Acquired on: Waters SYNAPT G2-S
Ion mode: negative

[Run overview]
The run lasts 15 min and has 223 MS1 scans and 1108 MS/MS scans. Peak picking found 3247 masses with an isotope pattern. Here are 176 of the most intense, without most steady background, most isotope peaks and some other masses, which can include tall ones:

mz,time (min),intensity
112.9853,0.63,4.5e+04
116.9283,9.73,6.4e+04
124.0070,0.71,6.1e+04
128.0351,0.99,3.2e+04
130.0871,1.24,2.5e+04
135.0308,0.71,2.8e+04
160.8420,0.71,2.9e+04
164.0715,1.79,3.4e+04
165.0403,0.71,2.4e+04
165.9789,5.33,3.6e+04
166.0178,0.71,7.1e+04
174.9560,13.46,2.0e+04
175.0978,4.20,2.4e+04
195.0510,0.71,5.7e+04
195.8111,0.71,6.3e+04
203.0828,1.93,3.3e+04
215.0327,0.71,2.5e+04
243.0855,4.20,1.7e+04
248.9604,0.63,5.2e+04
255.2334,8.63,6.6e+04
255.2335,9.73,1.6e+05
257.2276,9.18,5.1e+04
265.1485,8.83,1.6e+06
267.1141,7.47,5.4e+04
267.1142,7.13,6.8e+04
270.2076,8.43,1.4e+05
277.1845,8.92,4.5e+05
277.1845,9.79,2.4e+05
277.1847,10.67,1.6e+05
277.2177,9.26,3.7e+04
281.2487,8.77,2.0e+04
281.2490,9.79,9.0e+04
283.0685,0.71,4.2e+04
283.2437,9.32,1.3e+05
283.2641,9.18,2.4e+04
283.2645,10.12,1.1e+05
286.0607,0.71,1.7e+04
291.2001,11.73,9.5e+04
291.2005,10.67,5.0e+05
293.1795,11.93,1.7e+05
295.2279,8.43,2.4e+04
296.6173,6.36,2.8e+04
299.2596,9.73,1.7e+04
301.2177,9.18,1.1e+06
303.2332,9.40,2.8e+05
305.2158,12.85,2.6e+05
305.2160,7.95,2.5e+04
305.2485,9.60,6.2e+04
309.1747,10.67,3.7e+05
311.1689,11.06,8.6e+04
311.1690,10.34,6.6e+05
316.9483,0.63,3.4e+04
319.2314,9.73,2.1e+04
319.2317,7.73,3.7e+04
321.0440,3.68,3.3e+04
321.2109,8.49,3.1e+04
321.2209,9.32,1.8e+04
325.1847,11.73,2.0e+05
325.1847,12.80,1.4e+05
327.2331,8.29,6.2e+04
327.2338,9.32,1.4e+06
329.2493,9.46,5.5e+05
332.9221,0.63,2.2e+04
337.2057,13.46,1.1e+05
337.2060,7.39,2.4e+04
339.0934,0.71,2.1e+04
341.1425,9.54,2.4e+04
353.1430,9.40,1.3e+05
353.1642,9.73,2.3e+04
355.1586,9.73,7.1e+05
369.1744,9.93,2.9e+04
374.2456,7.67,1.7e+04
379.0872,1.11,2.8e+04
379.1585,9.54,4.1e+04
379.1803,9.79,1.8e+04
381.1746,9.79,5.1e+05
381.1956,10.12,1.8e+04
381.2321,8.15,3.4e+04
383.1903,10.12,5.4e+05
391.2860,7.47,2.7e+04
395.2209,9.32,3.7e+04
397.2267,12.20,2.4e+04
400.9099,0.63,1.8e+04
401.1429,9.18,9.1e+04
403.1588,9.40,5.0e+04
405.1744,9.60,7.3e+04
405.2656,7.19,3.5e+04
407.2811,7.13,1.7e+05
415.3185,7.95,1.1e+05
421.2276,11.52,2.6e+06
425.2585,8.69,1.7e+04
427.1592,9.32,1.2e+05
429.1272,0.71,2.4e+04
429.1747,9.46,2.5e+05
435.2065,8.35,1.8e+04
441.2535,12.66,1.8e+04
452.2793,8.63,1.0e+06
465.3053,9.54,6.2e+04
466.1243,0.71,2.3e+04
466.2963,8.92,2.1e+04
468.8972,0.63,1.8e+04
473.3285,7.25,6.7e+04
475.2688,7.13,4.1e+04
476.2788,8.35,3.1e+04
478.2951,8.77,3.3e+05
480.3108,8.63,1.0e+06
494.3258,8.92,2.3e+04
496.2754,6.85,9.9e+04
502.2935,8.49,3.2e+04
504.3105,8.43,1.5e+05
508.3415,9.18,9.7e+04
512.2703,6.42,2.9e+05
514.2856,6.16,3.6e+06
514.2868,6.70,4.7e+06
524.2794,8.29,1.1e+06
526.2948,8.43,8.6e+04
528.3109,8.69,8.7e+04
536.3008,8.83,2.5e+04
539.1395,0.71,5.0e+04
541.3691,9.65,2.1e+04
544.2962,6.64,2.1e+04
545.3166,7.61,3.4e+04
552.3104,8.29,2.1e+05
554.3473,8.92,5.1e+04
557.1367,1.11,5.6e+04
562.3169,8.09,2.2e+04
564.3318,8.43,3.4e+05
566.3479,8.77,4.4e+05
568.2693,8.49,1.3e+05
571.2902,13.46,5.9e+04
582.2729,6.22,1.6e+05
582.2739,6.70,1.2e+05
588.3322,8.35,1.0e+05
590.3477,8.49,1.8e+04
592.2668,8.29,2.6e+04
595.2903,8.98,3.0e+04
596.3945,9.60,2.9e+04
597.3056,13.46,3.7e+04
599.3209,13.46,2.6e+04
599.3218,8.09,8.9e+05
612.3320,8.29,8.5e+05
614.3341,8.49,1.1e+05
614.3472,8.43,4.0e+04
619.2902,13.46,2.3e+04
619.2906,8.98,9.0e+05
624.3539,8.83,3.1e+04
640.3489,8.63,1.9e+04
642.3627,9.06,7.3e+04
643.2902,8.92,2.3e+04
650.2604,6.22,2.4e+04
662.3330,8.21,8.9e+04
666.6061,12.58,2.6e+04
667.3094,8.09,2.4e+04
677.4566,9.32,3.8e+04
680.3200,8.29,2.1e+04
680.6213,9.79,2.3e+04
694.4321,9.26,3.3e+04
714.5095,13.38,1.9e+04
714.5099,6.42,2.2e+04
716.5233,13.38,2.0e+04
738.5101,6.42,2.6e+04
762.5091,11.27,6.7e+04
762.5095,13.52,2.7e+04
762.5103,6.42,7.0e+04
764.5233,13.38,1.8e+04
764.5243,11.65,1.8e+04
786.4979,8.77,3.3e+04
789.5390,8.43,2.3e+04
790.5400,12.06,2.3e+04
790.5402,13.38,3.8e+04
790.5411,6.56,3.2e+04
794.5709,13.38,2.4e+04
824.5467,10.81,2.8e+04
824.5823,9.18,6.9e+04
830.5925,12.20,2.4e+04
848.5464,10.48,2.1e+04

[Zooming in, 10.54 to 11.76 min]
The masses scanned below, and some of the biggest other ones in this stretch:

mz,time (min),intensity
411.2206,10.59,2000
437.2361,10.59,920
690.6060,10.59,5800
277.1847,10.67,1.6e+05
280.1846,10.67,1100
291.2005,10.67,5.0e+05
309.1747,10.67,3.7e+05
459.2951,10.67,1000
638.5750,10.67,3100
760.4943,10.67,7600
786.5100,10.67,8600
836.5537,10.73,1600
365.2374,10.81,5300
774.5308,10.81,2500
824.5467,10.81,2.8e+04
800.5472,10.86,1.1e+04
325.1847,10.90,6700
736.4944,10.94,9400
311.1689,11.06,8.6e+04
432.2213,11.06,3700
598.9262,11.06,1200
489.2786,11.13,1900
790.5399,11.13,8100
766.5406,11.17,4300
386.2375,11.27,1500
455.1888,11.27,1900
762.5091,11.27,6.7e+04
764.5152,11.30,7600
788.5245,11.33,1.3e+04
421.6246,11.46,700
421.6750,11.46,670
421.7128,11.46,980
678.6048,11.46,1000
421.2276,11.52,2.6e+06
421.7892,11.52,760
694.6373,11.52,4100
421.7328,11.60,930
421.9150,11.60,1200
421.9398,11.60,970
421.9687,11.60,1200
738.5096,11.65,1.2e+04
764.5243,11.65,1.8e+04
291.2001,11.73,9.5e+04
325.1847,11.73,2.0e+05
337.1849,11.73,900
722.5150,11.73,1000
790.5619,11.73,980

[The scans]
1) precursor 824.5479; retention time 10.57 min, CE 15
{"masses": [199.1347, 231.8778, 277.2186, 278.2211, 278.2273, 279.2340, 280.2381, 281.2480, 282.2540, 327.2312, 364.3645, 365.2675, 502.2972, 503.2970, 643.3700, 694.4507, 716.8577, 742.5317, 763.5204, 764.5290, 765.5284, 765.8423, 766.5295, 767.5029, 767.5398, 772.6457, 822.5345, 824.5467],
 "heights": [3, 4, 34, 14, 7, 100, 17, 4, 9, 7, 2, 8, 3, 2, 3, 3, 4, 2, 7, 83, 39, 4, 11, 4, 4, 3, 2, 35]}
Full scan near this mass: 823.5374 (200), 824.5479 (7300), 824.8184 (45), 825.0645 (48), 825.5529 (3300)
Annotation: PC 18:2_18:3, C44H78NO8P, [M+HCOO]-; phosphatidylcholine by its class-specific fragments. Chain lengths come from the fragments; sn-positions and double-bond positions are open.
Peaks:
  279.2340 C18H31O2-
  281.2480 C18H33O2-
  327.2312 C15H36O5P-
  824.5467 C45H79NO10P- (precursor)

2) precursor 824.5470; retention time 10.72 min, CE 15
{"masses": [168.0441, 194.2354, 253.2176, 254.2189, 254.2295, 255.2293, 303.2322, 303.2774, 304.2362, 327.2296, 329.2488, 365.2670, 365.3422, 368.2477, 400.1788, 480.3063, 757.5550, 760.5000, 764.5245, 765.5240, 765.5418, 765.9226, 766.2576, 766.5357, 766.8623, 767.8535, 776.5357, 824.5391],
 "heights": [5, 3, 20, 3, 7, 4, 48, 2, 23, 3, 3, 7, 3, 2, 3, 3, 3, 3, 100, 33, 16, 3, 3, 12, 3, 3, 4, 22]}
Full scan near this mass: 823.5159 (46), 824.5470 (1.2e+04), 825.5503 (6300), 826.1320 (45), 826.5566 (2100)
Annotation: Level 3: PC 16:1_20:4 | C44H78NO8P | [M+HCOO]-.
Peaks:
  168.0441 C4H11NO4P-
  253.2176 C16H29O2-
  303.2322 C20H31O2-
  764.5245 C43H75NO8P- (C2H4O2 lost)
  765.5418 C44H78O8P- (CHNO2 lost)
  824.5391 C45H79NO10P- (precursor)

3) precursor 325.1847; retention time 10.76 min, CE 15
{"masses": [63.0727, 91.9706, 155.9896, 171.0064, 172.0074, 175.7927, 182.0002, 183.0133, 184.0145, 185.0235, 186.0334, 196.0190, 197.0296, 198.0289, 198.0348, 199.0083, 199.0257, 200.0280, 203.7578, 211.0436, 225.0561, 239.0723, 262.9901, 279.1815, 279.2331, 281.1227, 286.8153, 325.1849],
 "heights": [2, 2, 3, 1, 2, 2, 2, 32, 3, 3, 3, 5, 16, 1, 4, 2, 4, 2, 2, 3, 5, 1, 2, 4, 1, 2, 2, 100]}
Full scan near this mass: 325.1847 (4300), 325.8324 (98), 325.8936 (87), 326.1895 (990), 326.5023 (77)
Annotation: Ion formula C18H29O3S-; adduct and structure open. This scan alone may not settle the call.

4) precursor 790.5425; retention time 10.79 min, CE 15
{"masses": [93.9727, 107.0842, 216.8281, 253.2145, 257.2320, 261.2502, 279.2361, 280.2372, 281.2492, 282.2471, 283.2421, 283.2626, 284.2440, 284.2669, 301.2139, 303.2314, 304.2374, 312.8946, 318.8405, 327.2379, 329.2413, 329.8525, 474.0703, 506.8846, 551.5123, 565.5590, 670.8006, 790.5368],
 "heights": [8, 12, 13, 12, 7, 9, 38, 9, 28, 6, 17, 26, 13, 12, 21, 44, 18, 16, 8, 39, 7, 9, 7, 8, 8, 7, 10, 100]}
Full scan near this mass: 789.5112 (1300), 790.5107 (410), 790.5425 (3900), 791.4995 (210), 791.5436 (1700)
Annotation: Ion formula C45H77NO8P-; adduct and structure open. This scan alone may not settle the call.

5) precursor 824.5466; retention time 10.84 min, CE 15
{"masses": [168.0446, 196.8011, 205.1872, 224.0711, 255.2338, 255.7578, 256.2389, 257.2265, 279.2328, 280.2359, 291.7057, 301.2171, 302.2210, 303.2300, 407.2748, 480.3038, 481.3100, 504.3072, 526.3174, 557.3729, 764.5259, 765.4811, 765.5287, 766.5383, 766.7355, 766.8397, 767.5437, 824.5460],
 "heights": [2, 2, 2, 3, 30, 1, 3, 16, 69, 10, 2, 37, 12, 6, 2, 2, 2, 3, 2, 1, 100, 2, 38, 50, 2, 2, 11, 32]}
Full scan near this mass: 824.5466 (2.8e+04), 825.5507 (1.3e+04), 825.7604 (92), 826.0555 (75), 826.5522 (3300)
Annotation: [M+HCOO]- of PC 16:0_20:5, C44H78NO8P (rule-based lipid annotation).
Peaks:
  255.2338 C16H31O2-
  257.2265 C19H29-
  279.2328 C18H31O2-
  301.2171 C20H29O2-
  764.5259 C43H75NO8P- (C2H4O2 lost)
  766.5383 C43H77NO8P- (C2H2O2 lost)
  824.5460 C45H79NO10P- (precursor)

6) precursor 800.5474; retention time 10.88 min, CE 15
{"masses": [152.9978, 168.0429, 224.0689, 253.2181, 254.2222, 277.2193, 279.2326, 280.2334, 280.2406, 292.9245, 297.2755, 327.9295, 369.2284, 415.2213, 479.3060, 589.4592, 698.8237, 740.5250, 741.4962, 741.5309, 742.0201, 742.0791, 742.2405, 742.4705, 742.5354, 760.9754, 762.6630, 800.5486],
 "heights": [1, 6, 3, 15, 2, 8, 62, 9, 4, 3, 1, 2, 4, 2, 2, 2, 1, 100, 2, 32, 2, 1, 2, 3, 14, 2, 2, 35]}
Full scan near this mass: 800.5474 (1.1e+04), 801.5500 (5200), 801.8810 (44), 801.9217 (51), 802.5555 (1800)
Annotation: PC 16:1_18:2, C42H78NO8P, [M+HCOO]-; phosphatidylcholine by its class-specific fragments. Chain lengths come from the fragments; sn-positions and double-bond positions are open.
Peaks:
  168.0429 C4H11NO4P-
  253.2181 C16H29O2-
  279.2326 C18H31O2-
  369.2284 C20H33O6-
  740.5250 C41H75NO8P- (C2H4O2 lost)
  800.5486 C43H79NO10P- (precursor)

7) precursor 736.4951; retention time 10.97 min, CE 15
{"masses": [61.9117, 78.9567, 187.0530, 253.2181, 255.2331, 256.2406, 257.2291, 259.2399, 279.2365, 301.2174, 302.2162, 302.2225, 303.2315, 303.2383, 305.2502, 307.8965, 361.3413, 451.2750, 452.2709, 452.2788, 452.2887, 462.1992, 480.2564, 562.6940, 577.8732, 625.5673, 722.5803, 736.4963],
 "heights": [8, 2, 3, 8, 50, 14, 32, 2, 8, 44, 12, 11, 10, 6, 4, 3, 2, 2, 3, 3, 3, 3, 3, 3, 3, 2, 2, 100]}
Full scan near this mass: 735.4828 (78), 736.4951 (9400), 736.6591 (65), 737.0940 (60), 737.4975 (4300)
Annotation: [M-H]- of PE 16:0_20:5, C41H72NO8P (rule-based lipid annotation).
Peaks:
  187.0530 C8H12O3P-
  253.2181 C16H29O2-
  255.2331 C16H31O2-
  301.2174 C20H29O2-
  452.2788 C21H43NO7P-
  736.4963 C41H71NO8P- (precursor)

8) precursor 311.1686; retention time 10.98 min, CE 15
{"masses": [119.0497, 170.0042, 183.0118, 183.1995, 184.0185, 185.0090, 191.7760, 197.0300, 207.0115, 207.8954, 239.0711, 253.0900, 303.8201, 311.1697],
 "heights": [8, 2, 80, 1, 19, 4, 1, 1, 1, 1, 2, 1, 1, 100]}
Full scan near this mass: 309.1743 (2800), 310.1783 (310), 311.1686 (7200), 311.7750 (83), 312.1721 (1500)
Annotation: Ion C17H27O3S-, likely [M-H]- of C17H28O3S; structure open.
Peaks:
  119.0497 C8H7O-
  183.0118 C8H7O3S-
  311.1697 C17H27O3S- (precursor)
Possible structures for C17H28O3S [M-H]- (probability):
  0.13 4-undecan-3-ylbenzenesulfonic acid, CCCCCCCCC(CC)c1ccc(S(=O)(=O)O)cc1
  0.11 4-undecan-6-ylbenzenesulfonic acid, CCCCCC(CCCCC)c1ccc(S(=O)(=O)O)cc1
  0.07 C11-LAS, CCCCCCC(CCCC)c1ccc(S(=O)(=O)O)cc1
  0.07 4-undecan-2-ylbenzenesulfonic acid, CCCCCCCCCC(C)c1ccc(S(=O)(=O)O)cc1
  0.62 other

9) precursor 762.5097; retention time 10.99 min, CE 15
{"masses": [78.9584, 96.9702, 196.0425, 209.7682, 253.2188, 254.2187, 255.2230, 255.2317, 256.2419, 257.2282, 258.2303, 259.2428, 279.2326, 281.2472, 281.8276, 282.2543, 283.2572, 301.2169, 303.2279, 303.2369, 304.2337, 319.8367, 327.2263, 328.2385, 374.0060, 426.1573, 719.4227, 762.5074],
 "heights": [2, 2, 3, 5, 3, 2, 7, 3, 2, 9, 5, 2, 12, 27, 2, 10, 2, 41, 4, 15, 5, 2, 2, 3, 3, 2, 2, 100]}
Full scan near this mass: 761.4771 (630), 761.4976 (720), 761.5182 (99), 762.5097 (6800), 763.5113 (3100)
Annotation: [M-H]- of PE 18:1_20:5, C43H74NO8P (rule-based lipid annotation).
Peaks:
  78.9584 O3P-
  96.9702 H2O4P-
  257.2282 C19H29-
  259.2428 C19H31-
  279.2326 C18H31O2-
  301.2169 C20H29O2-
  762.5074 C43H73NO8P- (precursor)

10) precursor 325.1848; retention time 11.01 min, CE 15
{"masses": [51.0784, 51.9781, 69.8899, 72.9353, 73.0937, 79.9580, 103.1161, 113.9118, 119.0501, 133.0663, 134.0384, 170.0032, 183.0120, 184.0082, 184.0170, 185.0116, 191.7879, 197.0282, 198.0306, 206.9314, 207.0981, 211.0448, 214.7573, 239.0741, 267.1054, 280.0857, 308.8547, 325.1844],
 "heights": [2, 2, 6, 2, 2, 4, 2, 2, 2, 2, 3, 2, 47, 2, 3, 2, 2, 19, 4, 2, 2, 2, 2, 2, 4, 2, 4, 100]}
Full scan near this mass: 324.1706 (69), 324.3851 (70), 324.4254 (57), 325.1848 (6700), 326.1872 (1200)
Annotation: Ion formula C18H29O3S-; adduct and structure open.
Peaks:
  133.0663 C9H9O-
  183.0120 C8H7O3S-
  197.0282 C9H9O3S-
  267.1054 C14H19O3S- (C4H10 lost)
  325.1844 C18H29O3S- (precursor)

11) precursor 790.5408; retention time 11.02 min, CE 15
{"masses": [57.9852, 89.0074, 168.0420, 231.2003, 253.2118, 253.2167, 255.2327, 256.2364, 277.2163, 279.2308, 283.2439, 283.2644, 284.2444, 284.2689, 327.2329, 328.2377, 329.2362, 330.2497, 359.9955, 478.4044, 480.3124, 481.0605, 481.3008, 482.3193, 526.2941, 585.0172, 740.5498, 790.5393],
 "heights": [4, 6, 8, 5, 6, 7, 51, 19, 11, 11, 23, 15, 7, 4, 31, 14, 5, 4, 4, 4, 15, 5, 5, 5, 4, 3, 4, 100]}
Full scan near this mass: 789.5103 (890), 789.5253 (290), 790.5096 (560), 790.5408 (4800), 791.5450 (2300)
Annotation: Tentative composition C45H77NO8P-.
Peaks:
  168.0420 C8H8O4-•
  231.2003 C16H25N-•
  253.2167 C16H29O2-
  255.2327 C16H31O2-
  277.2163 C18H29O2-
  283.2439 C21H31-
  283.2644 C18H35O2-
  327.2329 C22H31O2-
  480.3124 C30H42NO4-
  526.2941 C27H45NO7P-
  790.5393 C45H77NO8P- (precursor)
Possible structures for C45H78NO8P [M-H]- (probability):
  0.20 PE-NMe2(22:6(4Z,7Z,10Z,13Z,16Z,19Z)/16:0), CCC=CCC=CCC=CCC=CCC=CCC=CCCC(=O)OCC(COP(=O)(O)OCCN(C)C)OC(=O)CCCCCCCCCCCCCCC
  0.12 PE-NMe2(16:0/22:6(4Z,7Z,10Z,13Z,16Z,19Z)), CCC=CCC=CCC=CCC=CCC=CCC=CCCC(=O)OC(COC(=O)CCCCCCCCCCCCCCC)COP(=O)(O)OCCN(C)C
  0.68 other

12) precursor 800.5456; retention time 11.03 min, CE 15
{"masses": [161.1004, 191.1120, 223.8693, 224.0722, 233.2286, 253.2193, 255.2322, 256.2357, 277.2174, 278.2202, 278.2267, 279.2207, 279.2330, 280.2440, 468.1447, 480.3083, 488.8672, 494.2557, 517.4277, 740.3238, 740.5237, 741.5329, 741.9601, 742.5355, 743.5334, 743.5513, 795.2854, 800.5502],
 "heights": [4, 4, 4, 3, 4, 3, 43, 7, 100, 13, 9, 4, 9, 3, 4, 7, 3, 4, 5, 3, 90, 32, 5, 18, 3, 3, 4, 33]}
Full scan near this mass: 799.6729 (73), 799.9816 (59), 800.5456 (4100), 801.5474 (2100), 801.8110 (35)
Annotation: The fragments point to phosphatidylcholine: PC 16:0_18:3, C42H78NO8P, [M+HCOO]-. Double-bond positions are not determined.
Peaks:
  255.2322 C16H31O2-
  277.2174 C18H29O2-
  279.2330 C18H31O2-
  480.3083 C23H47NO7P-
  517.4277 C33H57O4-
  740.5237 C41H75NO8P- (C2H4O2 lost)
  741.5329 C41H76NO8P-•
  800.5502 C43H79NO10P- (precursor)

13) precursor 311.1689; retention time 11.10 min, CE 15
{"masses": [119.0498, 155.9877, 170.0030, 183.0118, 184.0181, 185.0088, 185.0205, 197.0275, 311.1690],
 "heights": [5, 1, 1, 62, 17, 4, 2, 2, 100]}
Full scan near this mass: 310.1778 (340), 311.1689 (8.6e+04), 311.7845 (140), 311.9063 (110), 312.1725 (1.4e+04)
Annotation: Ion C17H27O3S-, likely [M-H]- of C17H28O3S; structure open.
Peaks:
  119.0498 C8H7O-
  183.0118 C8H7O3S-
  311.1690 C17H27O3S- (precursor)
Possible structures for C17H28O3S [M-H]- (probability):
  0.13 4-undecan-3-ylbenzenesulfonic acid, CCCCCCCCC(CC)c1ccc(S(=O)(=O)O)cc1
  0.11 4-undecan-6-ylbenzenesulfonic acid, CCCCCC(CCCCC)c1ccc(S(=O)(=O)O)cc1
  0.07 C11-LAS, CCCCCCC(CCCC)c1ccc(S(=O)(=O)O)cc1
  0.07 4-undecan-2-ylbenzenesulfonic acid, CCCCCCCCCC(C)c1ccc(S(=O)(=O)O)cc1
  0.62 other

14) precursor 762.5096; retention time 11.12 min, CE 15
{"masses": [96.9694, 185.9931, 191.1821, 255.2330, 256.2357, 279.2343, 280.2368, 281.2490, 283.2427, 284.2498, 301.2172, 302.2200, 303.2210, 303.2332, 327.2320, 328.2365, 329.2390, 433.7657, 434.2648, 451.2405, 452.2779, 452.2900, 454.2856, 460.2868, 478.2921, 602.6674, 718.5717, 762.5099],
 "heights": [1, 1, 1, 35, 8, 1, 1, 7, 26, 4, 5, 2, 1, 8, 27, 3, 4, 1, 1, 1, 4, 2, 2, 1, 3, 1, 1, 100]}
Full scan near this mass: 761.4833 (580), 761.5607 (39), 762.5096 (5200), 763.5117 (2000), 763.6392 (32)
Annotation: Lipid: PE 16:0_22:6 (C43H74NO8P, [M-H]-).
Peaks:
  255.2330 C16H31O2-
  281.2490 C18H33O2-
  283.2427 C21H31-
  301.2172 C20H29O2-
  303.2332 C20H31O2-
  452.2779 C21H43NO7P-
  762.5099 C43H73NO8P- (precursor)

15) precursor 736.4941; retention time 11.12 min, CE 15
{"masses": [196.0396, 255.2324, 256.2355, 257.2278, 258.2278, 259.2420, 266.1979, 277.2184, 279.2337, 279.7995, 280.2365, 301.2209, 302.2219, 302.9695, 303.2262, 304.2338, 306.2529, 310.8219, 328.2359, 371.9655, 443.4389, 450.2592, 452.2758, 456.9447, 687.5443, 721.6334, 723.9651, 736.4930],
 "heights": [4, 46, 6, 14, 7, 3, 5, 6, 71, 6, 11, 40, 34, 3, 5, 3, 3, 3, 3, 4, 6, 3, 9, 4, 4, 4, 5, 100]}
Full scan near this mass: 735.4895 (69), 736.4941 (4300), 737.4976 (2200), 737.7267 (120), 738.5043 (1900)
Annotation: Fragments are those of a phosphatidylethanolamine. Mass fits PE 18:2_18:3, C41H72NO8P, as [M-H]-.
Peaks:
  255.2324 C16H31O2-
  257.2278 C19H29-
  266.1979 C12H28NO5-
  277.2184 C18H29O2-
  279.2337 C18H31O2-
  736.4930 C41H71NO8P- (precursor)

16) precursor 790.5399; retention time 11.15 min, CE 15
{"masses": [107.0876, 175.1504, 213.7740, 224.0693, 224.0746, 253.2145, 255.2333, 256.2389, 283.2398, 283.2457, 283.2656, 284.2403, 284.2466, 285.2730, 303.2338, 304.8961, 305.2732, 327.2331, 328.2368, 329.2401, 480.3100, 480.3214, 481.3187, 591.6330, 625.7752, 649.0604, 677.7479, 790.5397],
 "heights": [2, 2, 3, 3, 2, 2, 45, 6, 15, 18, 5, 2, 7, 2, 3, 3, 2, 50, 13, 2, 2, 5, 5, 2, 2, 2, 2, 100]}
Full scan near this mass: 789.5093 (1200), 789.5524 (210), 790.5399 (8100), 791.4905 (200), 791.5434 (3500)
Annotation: Ion C45H77NO8P-, likely [M-H]- of C45H78NO8P; structure open.
Peaks:
  224.0693 C7H15NO5P-
  255.2333 C16H31O2-
  303.2338 C20H31O2-
  327.2331 C22H31O2-
  480.3100 C23H47NO7P-
  790.5397 C45H77NO8P- (precursor)
Possible structures for C45H78NO8P [M-H]- (probability):
  0.17 PE-NMe2(22:6(4Z,7Z,10Z,13Z,16Z,19Z)/16:0), CCC=CCC=CCC=CCC=CCC=CCC=CCCC(=O)OCC(COP(=O)(O)OCCN(C)C)OC(=O)CCCCCCCCCCCCCCC
  0.13 PE-NMe2(16:0/22:6(4Z,7Z,10Z,13Z,16Z,19Z)), CCC=CCC=CCC=CCC=CCC=CCC=CCCC(=O)OC(COC(=O)CCCCCCCCCCCCCCC)COP(=O)(O)OCCN(C)C
  0.05 PE-NMe2(20:5(5Z,8Z,11Z,14Z,17Z)/18:1(9Z)), CCC=CCC=CCC=CCC=CCC=CCCCC(=O)OCC(COP(=O)(O)OCCN(C)C)OC(=O)CCCCCCCC=CCCCCCCCC
  0.04 PE-NMe2(18:1(9Z)/20:5(5Z,8Z,11Z,14Z,17Z)), CCC=CCC=CCC=CCC=CCC=CCCCC(=O)OC(COC(=O)CCCCCCCC=CCCCCCCCC)COP(=O)(O)OCCN(C)C
  0.61 other

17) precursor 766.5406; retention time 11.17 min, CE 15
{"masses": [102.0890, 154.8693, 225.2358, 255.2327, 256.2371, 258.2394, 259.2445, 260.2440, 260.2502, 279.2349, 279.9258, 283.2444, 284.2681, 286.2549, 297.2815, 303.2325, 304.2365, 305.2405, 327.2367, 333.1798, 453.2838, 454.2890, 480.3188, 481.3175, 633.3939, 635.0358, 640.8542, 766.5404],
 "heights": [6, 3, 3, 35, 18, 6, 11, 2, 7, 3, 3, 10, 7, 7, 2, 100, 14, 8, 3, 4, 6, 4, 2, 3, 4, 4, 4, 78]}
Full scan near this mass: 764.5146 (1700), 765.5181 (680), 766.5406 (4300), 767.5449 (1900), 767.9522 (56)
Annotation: Ion C43H77NO8P-, likely [M-H]- of C43H78NO8P; structure open.
Peaks:
  255.2327 C16H31O2-
  283.2444 C21H31-
  286.2549 C20H32N-
  303.2325 C20H31O2-
  766.5404 C43H77NO8P- (precursor)
Possible structures for C43H78NO8P [M-H]- (probability):
  0.22 CCCCCC=CCC=CCC=CCC=CCCCC(=O)OC(COC(=O)CCCCCCCCCCCCCCC)COP(=O)(O)OCCN(C)C
  0.14 CCC=CCC=CCC=CCC=CCCCCCCC(=O)OCC(COP(=O)(O)OCCN(C)C)OC(=O)CCCCCCCCCCCCCCC
  0.64 other

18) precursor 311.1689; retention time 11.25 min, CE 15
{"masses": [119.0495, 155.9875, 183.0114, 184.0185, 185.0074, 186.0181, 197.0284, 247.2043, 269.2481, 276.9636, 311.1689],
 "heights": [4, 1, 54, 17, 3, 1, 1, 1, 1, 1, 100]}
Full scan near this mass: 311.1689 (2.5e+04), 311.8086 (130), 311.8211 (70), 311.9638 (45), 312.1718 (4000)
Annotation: Ion C17H27O3S-, likely [M-H]- of C17H28O3S; structure open. Likely class: Benzene and substituted derivatives.
Peaks:
  119.0495 C8H7O-
  183.0114 C8H7O3S-
  311.1689 C17H27O3S- (precursor)
Possible structures for C17H28O3S [M-H]- (probability):
  0.13 4-undecan-3-ylbenzenesulfonic acid, CCCCCCCCC(CC)c1ccc(S(=O)(=O)O)cc1
  0.11 4-undecan-6-ylbenzenesulfonic acid, CCCCCC(CCCCC)c1ccc(S(=O)(=O)O)cc1
  0.07 C11-LAS, CCCCCCC(CCCC)c1ccc(S(=O)(=O)O)cc1
  0.07 4-undecan-2-ylbenzenesulfonic acid, CCCCCCCCCC(C)c1ccc(S(=O)(=O)O)cc1
  0.62 other

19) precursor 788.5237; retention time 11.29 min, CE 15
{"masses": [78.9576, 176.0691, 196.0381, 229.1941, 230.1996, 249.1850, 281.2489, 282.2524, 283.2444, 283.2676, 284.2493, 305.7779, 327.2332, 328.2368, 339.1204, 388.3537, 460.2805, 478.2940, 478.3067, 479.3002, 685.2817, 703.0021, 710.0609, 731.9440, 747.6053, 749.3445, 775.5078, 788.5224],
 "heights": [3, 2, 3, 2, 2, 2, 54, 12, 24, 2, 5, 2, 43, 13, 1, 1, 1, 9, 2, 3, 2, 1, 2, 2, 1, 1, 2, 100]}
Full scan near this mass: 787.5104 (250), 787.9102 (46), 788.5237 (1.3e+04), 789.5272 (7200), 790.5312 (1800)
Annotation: [M-H]- of PE 18:1_22:6, C45H76NO8P (rule-based lipid annotation).
Peaks:
  196.0381 C5H11NO5P-
  281.2489 C18H33O2-
  327.2332 C22H31O2-
  478.2940 C23H45NO7P-
  788.5224 C45H75NO8P- (precursor)

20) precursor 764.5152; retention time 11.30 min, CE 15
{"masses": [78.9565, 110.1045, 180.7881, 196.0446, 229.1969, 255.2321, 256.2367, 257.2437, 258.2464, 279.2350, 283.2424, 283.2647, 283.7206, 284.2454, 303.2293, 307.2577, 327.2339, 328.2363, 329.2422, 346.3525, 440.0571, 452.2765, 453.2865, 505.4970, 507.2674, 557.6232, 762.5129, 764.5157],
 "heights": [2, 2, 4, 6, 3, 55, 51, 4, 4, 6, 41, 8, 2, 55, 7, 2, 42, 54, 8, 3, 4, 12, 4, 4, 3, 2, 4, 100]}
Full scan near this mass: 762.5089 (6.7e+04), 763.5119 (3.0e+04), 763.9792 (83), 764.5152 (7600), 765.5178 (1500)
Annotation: Ion formula C43H73NO8P-; adduct and structure open. What was isolated is the M+2 isotope of that ion.

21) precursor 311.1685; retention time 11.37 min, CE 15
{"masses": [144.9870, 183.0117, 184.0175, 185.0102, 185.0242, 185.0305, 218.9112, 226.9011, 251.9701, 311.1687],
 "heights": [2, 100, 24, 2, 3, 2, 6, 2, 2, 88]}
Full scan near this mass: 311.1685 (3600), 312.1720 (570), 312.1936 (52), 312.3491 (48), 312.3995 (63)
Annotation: Formula candidates: C17H27O3S-, score 0.39. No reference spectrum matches.

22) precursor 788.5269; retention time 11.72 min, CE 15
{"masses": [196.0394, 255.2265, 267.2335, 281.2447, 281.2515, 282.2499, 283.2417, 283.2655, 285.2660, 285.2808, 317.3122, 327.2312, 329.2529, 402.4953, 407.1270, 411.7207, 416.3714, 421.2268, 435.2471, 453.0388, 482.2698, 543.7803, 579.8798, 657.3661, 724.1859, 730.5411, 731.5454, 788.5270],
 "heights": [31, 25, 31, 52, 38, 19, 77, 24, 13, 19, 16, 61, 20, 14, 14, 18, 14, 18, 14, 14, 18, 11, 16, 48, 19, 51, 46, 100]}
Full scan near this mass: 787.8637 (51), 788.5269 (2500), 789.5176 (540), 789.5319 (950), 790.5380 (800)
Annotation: Ion formula C45H75NO8P-; adduct and structure open. This scan alone may not settle the call.

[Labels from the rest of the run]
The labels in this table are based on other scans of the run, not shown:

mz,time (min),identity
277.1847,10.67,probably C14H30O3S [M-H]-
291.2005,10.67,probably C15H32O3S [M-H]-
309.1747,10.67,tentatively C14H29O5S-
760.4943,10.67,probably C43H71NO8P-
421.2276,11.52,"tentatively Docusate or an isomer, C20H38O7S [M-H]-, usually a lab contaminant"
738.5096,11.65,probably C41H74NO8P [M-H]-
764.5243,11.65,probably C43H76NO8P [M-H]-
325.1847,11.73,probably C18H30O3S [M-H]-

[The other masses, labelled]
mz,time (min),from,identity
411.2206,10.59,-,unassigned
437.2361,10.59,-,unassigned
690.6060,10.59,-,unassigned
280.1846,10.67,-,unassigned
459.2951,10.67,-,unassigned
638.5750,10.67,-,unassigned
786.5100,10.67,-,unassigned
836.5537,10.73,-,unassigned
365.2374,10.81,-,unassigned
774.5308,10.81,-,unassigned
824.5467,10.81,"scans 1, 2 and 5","PC 18:2_18:3, C44H78NO8P [M+HCOO]-"
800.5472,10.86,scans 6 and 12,"PC 16:1_18:2, C42H78NO8P [M+HCOO]-"
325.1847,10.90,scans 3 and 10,probably C18H29O3S-
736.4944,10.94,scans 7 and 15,"PE 16:0_20:5, C41H72NO8P [M-H]-"
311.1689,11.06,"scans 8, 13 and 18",probably C17H28O3S [M-H]-
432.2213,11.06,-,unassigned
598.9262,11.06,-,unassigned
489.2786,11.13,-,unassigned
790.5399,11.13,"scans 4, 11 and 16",probably C45H78NO8P [M-H]-
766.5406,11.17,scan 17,probably C43H78NO8P [M-H]-
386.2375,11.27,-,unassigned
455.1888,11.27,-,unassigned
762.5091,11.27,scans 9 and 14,"PE 18:1_20:5, C43H74NO8P [M-H]-"
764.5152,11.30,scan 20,perhaps an isotope peak of C43H73NO8P-
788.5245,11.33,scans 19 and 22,"PE 18:1_22:6, C45H76NO8P [M-H]-"
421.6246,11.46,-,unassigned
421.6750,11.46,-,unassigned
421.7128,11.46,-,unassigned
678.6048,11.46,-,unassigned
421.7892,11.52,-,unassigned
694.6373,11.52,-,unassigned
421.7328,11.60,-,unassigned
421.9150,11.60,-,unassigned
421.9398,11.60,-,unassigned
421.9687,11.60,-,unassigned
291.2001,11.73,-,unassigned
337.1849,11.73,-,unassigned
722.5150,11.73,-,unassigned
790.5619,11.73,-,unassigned